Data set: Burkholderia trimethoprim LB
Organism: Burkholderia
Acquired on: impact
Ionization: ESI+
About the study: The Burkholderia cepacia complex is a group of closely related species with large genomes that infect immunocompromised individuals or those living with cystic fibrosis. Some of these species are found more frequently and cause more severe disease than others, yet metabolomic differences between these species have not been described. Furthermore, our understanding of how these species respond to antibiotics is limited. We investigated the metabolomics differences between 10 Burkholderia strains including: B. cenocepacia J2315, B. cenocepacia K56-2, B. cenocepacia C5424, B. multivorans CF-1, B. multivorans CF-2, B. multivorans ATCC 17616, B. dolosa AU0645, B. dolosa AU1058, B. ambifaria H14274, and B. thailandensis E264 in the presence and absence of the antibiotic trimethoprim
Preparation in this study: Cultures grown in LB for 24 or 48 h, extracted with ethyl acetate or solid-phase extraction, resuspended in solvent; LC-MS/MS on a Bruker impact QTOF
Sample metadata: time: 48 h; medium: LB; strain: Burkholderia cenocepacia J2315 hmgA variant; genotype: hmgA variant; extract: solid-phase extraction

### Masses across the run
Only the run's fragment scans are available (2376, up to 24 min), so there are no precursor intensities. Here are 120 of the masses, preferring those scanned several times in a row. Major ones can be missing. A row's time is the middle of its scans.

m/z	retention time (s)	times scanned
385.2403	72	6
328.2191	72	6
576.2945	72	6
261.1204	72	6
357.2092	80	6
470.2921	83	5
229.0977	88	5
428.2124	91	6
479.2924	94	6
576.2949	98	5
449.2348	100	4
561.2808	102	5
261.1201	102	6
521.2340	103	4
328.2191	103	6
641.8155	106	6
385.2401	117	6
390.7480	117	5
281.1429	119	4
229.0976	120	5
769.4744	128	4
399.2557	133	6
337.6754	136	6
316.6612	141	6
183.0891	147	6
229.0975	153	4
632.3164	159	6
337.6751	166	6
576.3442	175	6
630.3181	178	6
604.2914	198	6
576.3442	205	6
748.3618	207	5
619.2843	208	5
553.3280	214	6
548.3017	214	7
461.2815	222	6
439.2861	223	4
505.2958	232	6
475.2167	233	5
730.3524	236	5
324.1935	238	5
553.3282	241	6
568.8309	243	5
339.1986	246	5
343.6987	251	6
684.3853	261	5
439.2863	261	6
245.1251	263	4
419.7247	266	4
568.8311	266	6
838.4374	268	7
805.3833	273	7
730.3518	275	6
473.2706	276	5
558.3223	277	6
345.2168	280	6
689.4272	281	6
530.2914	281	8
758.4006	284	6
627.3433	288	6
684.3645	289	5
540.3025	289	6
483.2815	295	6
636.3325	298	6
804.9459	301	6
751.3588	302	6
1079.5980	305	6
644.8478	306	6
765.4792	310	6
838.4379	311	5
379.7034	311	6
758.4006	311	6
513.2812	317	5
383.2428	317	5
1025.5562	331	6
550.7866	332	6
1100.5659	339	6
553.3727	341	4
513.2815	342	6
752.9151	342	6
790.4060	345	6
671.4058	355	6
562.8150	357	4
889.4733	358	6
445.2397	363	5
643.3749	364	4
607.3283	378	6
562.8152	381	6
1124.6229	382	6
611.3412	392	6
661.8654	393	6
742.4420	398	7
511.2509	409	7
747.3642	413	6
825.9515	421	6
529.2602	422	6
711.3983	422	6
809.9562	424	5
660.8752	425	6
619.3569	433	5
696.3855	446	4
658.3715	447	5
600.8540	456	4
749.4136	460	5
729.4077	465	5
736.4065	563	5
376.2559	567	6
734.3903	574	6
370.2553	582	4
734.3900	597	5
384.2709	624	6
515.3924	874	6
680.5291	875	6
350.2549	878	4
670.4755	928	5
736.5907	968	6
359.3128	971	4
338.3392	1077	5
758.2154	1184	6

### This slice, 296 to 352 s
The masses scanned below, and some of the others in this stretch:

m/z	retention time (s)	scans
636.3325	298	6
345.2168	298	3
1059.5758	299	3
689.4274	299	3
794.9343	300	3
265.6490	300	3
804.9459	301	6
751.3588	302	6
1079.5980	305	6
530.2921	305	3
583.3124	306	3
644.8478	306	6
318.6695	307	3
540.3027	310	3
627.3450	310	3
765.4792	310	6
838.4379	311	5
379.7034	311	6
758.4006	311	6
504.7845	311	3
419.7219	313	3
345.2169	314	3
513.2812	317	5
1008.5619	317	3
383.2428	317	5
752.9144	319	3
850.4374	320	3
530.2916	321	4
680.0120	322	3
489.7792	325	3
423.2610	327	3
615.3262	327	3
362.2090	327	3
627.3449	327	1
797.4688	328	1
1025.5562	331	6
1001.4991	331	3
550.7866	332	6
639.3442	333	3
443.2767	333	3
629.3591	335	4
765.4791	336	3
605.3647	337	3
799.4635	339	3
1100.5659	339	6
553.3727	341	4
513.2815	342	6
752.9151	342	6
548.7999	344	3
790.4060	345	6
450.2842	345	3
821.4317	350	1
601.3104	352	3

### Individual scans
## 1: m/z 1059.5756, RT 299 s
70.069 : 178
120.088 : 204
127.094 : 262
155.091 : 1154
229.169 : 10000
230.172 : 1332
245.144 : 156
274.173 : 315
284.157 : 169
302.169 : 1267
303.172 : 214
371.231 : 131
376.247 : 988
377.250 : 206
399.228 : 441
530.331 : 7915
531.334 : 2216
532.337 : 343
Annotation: Ion formula C54H79N10O12+; adduct and structure open. A better scan would help confirm this.

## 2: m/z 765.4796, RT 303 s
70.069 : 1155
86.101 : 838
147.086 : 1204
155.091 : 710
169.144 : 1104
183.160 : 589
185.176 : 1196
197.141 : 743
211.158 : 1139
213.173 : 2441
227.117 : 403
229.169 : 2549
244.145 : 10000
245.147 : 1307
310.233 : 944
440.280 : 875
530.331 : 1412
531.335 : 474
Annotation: Best ion formula, uncertain: C37H65N8O9+. A better scan would help confirm this.
Peak formulas, by exact mass:
- 169.144 = C8H17N4+
- 185.176 = C9H21N4+
- 227.117 = C14H15N2O+
- 244.145 = C14H18N3O+

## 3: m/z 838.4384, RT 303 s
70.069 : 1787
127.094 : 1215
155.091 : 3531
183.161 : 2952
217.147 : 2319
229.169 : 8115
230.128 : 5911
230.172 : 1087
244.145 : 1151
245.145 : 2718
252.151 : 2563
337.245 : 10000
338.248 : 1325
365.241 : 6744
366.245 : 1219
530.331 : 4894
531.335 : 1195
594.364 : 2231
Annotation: Best ion formula, uncertain: C41H60N9O10+. A better scan would help confirm this.
Peak formulas, by exact mass:
- 230.128 = C13H16N3O+
Possible structures for C41H59N9O10 [M+H]+ (probability):
- CCC(C)C(NC(=O)C1CCCN1C(=O)CNC(=O)C1CCCN1C(=O)C(Cc1ccccc1)NC(=O)C1CCCN1)C(=O)N1CCCC1C(=O)NC(CC(N)=O)C(=O)O (23%)
- none of these (77%)

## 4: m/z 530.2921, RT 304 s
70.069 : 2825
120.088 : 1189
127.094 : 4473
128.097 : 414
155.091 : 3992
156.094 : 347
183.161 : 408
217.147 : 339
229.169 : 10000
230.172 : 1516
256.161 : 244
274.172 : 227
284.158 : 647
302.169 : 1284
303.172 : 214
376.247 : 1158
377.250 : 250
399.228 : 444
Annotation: Likely formula C27H39N5O6 ([M+H]+, ion C27H40N5O6+). A better scan would help confirm this.
Peak formulas, by exact mass:
- 155.091 = C6H11N4O+
- 302.169 = C13H24N3O5+
- 399.228 = C23H31N2O4+ loss of C4H9N3O2
Possible structures for C27H39N5O6 [M+H]+ (probability):
- CCC(C)C(NC(=O)C1CCCN1C(=O)C(Cc1ccccc1)NC(=O)C1CCCN1C(=O)CN)C(=O)O (36%)
- CC(C)CC(NC(=O)C1CCCN1C(=O)C(Cc1ccccc1)NC(=O)C1CCCN1C(=O)CN)C(=O)O (15%)
- none of these (49%)

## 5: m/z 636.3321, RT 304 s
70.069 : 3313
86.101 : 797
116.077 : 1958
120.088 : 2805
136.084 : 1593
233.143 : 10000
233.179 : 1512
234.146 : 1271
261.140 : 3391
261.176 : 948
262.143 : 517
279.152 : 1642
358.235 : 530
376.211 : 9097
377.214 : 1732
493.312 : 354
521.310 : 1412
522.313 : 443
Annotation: Likely formula C34H45N5O7 ([M+H]+, ion C34H46N5O7+). A better scan would help confirm this.
Peak formulas, by exact mass:
- 261.140 = C18H17N2+
- 521.310 = C30H41N4O4+ loss of C4H5NO3

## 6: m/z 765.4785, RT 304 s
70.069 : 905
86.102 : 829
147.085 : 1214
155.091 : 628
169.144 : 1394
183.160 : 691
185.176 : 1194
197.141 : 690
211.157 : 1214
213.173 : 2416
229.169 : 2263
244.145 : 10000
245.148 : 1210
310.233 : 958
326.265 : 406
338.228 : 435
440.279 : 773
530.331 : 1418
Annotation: Best ion formula, uncertain: C37H65N8O9+. A better scan would help confirm this.
Peak formulas, by exact mass:
- 169.144 = C8H17N4+
- 185.176 = C9H21N4+
- 244.145 = C14H18N3O+
- 326.265 = C15H32N7O+

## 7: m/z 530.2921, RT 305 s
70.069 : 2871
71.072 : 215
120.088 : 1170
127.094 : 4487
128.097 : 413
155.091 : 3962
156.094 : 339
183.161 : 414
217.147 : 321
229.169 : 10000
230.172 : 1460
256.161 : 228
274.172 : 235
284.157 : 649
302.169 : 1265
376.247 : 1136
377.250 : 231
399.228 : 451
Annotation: Likely formula C27H39N5O6 ([M+H]+, ion C27H40N5O6+). Class: Polypeptides. A better scan would help confirm this.
Peak formulas, by exact mass:
- 284.157 = C8H22N5O6+
- 302.169 = C13H24N3O5+
- 399.228 = C23H31N2O4+ loss of C4H9N3O2
Possible structures for C27H39N5O6 [M+H]+ (probability):
- CCC(C)C(NC(=O)C1CCCN1C(=O)C(Cc1ccccc1)NC(=O)C1CCCN1C(=O)CN)C(=O)O (40%)
- CC(C)CC(NC(=O)C1CCCN1C(=O)C(Cc1ccccc1)NC(=O)C1CCCN1C(=O)CN)C(=O)O (17%)
- none of these (43%)

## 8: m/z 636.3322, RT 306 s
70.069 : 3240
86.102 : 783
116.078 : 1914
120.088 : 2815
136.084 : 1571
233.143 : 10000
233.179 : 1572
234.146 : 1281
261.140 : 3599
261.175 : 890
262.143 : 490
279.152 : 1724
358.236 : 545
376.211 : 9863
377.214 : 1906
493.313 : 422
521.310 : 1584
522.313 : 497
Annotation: Likely formula C34H45N5O7 ([M+H]+, ion C34H46N5O7+). A better scan would help confirm this.
Peak formulas, by exact mass:
- 261.140 = C18H17N2+
- 521.310 = C30H41N4O4+ loss of C4H5NO3

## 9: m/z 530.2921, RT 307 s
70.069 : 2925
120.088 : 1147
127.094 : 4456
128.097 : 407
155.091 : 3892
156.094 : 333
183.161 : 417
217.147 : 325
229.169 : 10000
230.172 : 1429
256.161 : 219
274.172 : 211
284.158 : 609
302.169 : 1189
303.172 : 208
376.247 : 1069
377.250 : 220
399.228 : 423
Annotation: Likely formula C27H39N5O6 ([M+H]+, ion C27H40N5O6+). Class: Polypeptides. A better scan would help confirm this.
Peak formulas, by exact mass:
- 302.169 = C13H24N3O5+
- 399.228 = C23H31N2O4+ loss of C4H9N3O2
Possible structures for C27H39N5O6 [M+H]+ (probability):
- CCC(C)C(NC(=O)C1CCCN1C(=O)C(Cc1ccccc1)NC(=O)C1CCCN1C(=O)CN)C(=O)O (40%)
- CC(C)CC(NC(=O)C1CCCN1C(=O)C(Cc1ccccc1)NC(=O)C1CCCN1C(=O)CN)C(=O)O (17%)
- none of these (43%)

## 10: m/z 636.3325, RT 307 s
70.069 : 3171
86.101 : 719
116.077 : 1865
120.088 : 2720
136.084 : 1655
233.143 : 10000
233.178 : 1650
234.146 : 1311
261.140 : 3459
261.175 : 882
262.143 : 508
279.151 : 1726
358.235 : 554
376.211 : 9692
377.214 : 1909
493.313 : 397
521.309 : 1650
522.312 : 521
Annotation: Best ion formula, uncertain: C34H46N5O7+. A better scan would help confirm this.
Peak formulas, by exact mass:
- 261.140 = C18H17N2+
- 521.309 = C30H41N4O4+ loss of C4H5NO3

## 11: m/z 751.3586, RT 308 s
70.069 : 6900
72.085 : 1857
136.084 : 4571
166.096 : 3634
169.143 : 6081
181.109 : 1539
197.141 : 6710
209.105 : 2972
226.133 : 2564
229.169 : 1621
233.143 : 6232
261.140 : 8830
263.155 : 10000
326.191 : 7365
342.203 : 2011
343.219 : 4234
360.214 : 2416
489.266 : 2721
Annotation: Best ion formula, uncertain: C38H51N6O10+. A better scan would help confirm this.
Peak formulas, by exact mass:
- 166.096 = C8H12N3O+
- 169.143 = C8H17N4+
- 181.109 = C8H13N4O+
- 197.141 = C9H17N4O+
- 226.133 = C14H16N3+
- 261.140 = C18H17N2+
- 263.155 = C18H19N2+
Possible structures for C38H50N6O10 [M+H]+ (probability):
- CC(C)C(NC(=O)C1CCCN1C(=O)C(N)Cc1ccc(O)cc1)C(=O)NC(CCC(=O)O)C(=O)N1CCCC1C(=O)NC(Cc1ccccc1)C(=O)O (44%)
- none of these (56%)

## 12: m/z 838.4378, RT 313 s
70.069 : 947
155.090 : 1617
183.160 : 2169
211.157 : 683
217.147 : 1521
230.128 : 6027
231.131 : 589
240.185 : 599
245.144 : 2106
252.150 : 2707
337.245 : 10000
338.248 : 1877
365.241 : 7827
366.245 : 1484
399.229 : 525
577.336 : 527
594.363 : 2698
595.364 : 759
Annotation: Best ion formula, uncertain: C41H60N9O10+. A better scan would help confirm this.
Peak formulas, by exact mass:
- 230.128 = C13H16N3O+
- 252.150 = C16H18N3+
Possible structures for C41H59N9O10 [M+H]+ (probability):
- CCC(C)C(NC(=O)C1CCCN1C(=O)CNC(=O)C1CCCN1C(=O)C(Cc1ccccc1)NC(=O)C1CCCN1)C(=O)N1CCCC1C(=O)NC(CC(N)=O)C(=O)O (23%)
- none of these (77%)

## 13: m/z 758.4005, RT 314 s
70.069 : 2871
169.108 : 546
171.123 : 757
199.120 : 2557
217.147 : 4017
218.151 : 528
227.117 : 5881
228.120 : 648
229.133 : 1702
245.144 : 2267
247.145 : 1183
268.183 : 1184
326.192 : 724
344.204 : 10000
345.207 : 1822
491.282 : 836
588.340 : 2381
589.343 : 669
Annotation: Best ion formula, uncertain: C37H56N7O10+. A better scan would help confirm this.
Peak formulas, by exact mass:
- 169.108 = C7H13N4O+
- 171.123 = C7H15N4O+
- 227.117 = C14H15N2O+
- 229.133 = C14H17N2O+
- 247.145 = C14H19N2O2+
Possible structures for C37H55N7O10 [M+H]+ (probability):
- CC(NC(=O)C(N)C(C)C)C(=O)N1CCCC1C(=O)NC(Cc1ccccc1)C(=O)N1CCCC1C(=O)NC(CCC(=O)O)C(=O)NC(C(=O)O)C(C)C (in silico) (12%)
- none of these (88%)

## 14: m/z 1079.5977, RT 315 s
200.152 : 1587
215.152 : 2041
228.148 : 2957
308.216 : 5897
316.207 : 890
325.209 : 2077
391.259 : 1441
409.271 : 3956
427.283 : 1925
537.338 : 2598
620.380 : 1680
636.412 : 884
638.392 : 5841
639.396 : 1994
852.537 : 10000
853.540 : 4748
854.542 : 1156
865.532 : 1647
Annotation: Likely formula C49H82N12O15 ([M+H]+, ion C49H83N12O15+). Class: Polypeptides. A better scan would help confirm this.
Peak formulas, by exact mass:
- 215.152 = C14H19N2+
- 228.148 = C14H18N3+
Possible structures for C49H82N12O15 [M+H]+ (probability):
- CCC(C)C(NC(=O)C(N)CC(N)=O)C(=O)N1CCCC1C(=O)N1CCCC1C(=O)NC(CC(C)C)C(=O)NC(C(=O)NC(CCC(N)=O)C(=O)NC(C(=O)N1CCCC1C(=O)NC(C(=O)O)C(C)C)C(C)O)C(C)O (18%)
- none of these (82%)

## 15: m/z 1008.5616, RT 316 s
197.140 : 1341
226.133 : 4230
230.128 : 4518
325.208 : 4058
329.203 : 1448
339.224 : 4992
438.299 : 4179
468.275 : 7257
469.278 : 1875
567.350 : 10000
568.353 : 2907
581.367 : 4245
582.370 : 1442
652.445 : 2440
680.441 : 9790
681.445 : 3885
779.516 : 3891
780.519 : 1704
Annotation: Best ion formula, uncertain: C46H78N11O14+. A better scan would help confirm this.
Peak formulas, by exact mass:
- 197.140 = C9H17N4O+
- 226.133 = C14H16N3+
- 230.128 = C13H16N3O+
Possible structures for C46H77N11O14 [M+H]+ (probability):
- CCC(C)C(NC(=O)C(CCC(=O)O)NC(=O)C(CC(C)C)NC(=O)C(CCC(N)=O)NC(=O)C1CCCN1C(=O)C(N)C(C)C)C(=O)NC(C(=O)N1CCCC1C(=O)NC(CC(N)=O)C(=O)O)C(C)C (12%)
- none of these (88%)

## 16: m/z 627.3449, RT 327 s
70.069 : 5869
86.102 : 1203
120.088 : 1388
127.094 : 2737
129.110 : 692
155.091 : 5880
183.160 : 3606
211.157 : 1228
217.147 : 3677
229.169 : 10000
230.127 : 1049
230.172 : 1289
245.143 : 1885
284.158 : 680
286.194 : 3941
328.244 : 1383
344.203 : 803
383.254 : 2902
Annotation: Best ion formula, uncertain: C32H47N6O7+. A better scan would help confirm this.
Peak formulas, by exact mass:
- 344.203 = C24H26NO+
Possible structures for C32H46N6O7 [M+H]+ (probability):
- Isoleucine, L-prolyl-phenylalanyl-prolylglycyl-prolyl-, CCC(C)C(NC(=O)C1CCCN1C(=O)CNC(=O)C1CCCN1C(=O)C(Cc1ccccc1)NC(=O)C1CCCN1)C(=O)O (35%)
- none of these (65%)

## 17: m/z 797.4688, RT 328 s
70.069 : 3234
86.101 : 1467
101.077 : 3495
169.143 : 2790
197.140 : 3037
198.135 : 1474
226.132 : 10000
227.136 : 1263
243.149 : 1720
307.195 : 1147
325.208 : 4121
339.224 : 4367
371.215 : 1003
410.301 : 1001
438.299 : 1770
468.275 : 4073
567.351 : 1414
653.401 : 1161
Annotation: Best ion formula, uncertain: C37H65N8O11+. A better scan would help confirm this.
Peak formulas, by exact mass:
- 169.143 = C8H17N4+
- 197.140 = C9H17N4O+
- 198.135 = C8H16N5O+
- 226.132 = C14H16N3+
- 243.149 = C15H19N2O+
- 307.195 = C12H27N4O5+

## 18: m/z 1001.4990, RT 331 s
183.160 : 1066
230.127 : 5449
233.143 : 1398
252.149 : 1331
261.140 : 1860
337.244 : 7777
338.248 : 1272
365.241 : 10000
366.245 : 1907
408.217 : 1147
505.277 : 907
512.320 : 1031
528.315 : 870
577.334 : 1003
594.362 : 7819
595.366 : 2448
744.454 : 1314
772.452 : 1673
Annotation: Best ion formula, uncertain: C50H69N10O12+. A better scan would help confirm this.
Peak formulas, by exact mass:
- 230.127 = C13H16N3O+
- 252.149 = C16H18N3+
Possible structures for C50H68N10O12 [M+H]+ (probability):
- CCC(C)C(NC(=O)C1CCCN1C(=O)CNC(=O)C1CCCN1C(=O)C(Cc1ccccc1)NC(=O)C1CCCN1C(=O)C(N)Cc1ccc(O)cc1)C(=O)N1CCCC1C(=O)NC(CC(N)=O)C(=O)O (21%)
- none of these (79%)

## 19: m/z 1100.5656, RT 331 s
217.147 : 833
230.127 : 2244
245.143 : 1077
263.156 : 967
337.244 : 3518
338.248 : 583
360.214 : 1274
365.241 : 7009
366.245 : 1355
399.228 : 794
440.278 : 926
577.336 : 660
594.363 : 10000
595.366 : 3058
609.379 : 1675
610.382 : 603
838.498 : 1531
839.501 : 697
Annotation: Ion formula C55H78N11O13+; adduct and structure open. Class: Carboxylic acids and derivatives. A better scan would help confirm this.

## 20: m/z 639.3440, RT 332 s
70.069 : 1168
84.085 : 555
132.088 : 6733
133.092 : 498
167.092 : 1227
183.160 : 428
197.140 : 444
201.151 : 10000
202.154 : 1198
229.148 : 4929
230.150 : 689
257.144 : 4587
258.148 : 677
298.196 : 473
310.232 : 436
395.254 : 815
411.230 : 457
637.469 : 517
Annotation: Best ion formula, uncertain: C33H47N6O7+. A better scan would help confirm this.
Peak formulas, by exact mass:
- 197.140 = C9H17N4O+
- 257.144 = C7H21N4O6+
- 298.196 = C11H28N3O6+
- 310.232 = C13H32N3O5+

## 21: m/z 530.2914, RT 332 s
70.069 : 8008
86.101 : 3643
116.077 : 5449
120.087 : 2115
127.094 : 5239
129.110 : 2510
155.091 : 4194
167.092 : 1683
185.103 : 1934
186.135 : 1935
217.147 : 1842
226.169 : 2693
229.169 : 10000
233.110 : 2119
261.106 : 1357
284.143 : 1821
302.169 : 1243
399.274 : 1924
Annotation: Best ion formula, uncertain: C27H40N5O6+. A better scan would help confirm this.

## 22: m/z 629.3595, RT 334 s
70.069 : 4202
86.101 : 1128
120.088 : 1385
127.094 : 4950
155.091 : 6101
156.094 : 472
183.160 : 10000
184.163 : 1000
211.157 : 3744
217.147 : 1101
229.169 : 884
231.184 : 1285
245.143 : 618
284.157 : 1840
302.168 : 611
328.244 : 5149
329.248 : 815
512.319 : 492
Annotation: Best ion formula, uncertain: C32H49N6O7+. A better scan would help confirm this.
Peak formulas, by exact mass:
- 231.184 = C15H23N2+
- 284.157 = C8H22N5O6+
Possible structures for C32H48N6O7 [M+H]+ (probability):
- CCC(C)C(NC(=O)C1CCCN1C(=O)C(Cc1ccccc1)NC(=O)C1CCCN1C(=O)CN)C(=O)NC(C(=O)O)C(C)C (24%)
- CC(C)CC(NC(=O)C1CCCN1C(=O)C(Cc1ccccc1)NC(=O)C1CCCN1C(=O)CN)C(=O)NC(C(=O)O)C(C)C (in silico) (4%)
- none of these (72%)

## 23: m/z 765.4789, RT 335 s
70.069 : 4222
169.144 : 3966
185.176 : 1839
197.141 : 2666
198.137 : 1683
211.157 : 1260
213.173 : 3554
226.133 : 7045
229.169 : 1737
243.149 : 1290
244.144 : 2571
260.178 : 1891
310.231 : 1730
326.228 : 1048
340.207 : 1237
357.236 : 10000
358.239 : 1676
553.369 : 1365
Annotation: Best ion formula, uncertain: C37H65N8O9+. A better scan would help confirm this.
Peak formulas, by exact mass:
- 169.144 = C8H17N4+
- 185.176 = C9H21N4+
- 226.133 = C14H16N3+
- 243.149 = C15H19N2O+
- 244.144 = C14H18N3O+
- 310.231 = C13H32N3O5+

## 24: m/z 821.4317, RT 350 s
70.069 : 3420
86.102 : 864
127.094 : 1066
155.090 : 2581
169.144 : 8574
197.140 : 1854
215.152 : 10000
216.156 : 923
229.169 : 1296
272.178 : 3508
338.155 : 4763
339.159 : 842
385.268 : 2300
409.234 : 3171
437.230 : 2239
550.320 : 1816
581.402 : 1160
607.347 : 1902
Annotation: Likely formula C38H60N8O12 ([M+H]+, ion C38H61N8O12+). A better scan would help confirm this.
Peak formulas, by exact mass:
- 169.144 = C8H17N4+
- 197.140 = C9H17N4O+
Possible structures for C38H60N8O12 [M+H]+ (probability):
- CC(C)CC(NC(=O)C(NC(=O)C1CCCN1C(=O)C(CCC(=O)O)NC(=O)C1CCC(=O)N1)C(C)C)C(=O)NCC(=O)N1CCCC1C(=O)NC(C(=O)O)C(C)C (in silico) (14%)
- none of these (86%)

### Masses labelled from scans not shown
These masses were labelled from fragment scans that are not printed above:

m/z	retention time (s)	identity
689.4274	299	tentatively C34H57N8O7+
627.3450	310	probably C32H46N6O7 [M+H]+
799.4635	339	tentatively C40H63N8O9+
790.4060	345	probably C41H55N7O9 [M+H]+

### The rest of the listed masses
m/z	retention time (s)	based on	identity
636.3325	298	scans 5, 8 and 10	probably C34H45N5O7 [M+H]+
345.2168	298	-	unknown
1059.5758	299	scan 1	probably C54H79N10O12+
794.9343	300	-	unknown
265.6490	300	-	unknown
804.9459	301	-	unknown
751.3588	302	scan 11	tentatively C38H51N6O10+
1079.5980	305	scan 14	probably C49H82N12O15 [M+H]+
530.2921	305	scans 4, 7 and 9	probably C27H39N5O6 [M+H]+
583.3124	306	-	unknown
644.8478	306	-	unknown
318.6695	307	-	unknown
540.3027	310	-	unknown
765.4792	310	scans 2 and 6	tentatively C37H65N8O9+
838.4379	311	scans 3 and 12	tentatively C41H60N9O10+
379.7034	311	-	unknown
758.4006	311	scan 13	tentatively C37H56N7O10+
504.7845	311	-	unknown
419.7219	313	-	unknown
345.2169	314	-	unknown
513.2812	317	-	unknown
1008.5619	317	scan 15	tentatively C46H78N11O14+
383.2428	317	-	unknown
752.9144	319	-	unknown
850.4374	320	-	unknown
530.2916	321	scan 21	tentatively C27H40N5O6+
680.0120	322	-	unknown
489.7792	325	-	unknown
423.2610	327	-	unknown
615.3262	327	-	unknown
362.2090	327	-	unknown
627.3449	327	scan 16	tentatively C32H47N6O7+
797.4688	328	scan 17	tentatively C37H65N8O11+
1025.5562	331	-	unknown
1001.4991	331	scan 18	tentatively C50H69N10O12+
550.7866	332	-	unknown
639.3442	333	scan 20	tentatively C33H47N6O7+
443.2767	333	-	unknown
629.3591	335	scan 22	tentatively C32H49N6O7+
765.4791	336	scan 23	tentatively C37H65N8O9+
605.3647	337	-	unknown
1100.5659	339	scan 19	probably C55H78N11O13+
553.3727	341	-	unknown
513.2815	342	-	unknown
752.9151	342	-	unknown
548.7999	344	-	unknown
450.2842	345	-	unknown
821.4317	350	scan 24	probably C38H60N8O12 [M+H]+
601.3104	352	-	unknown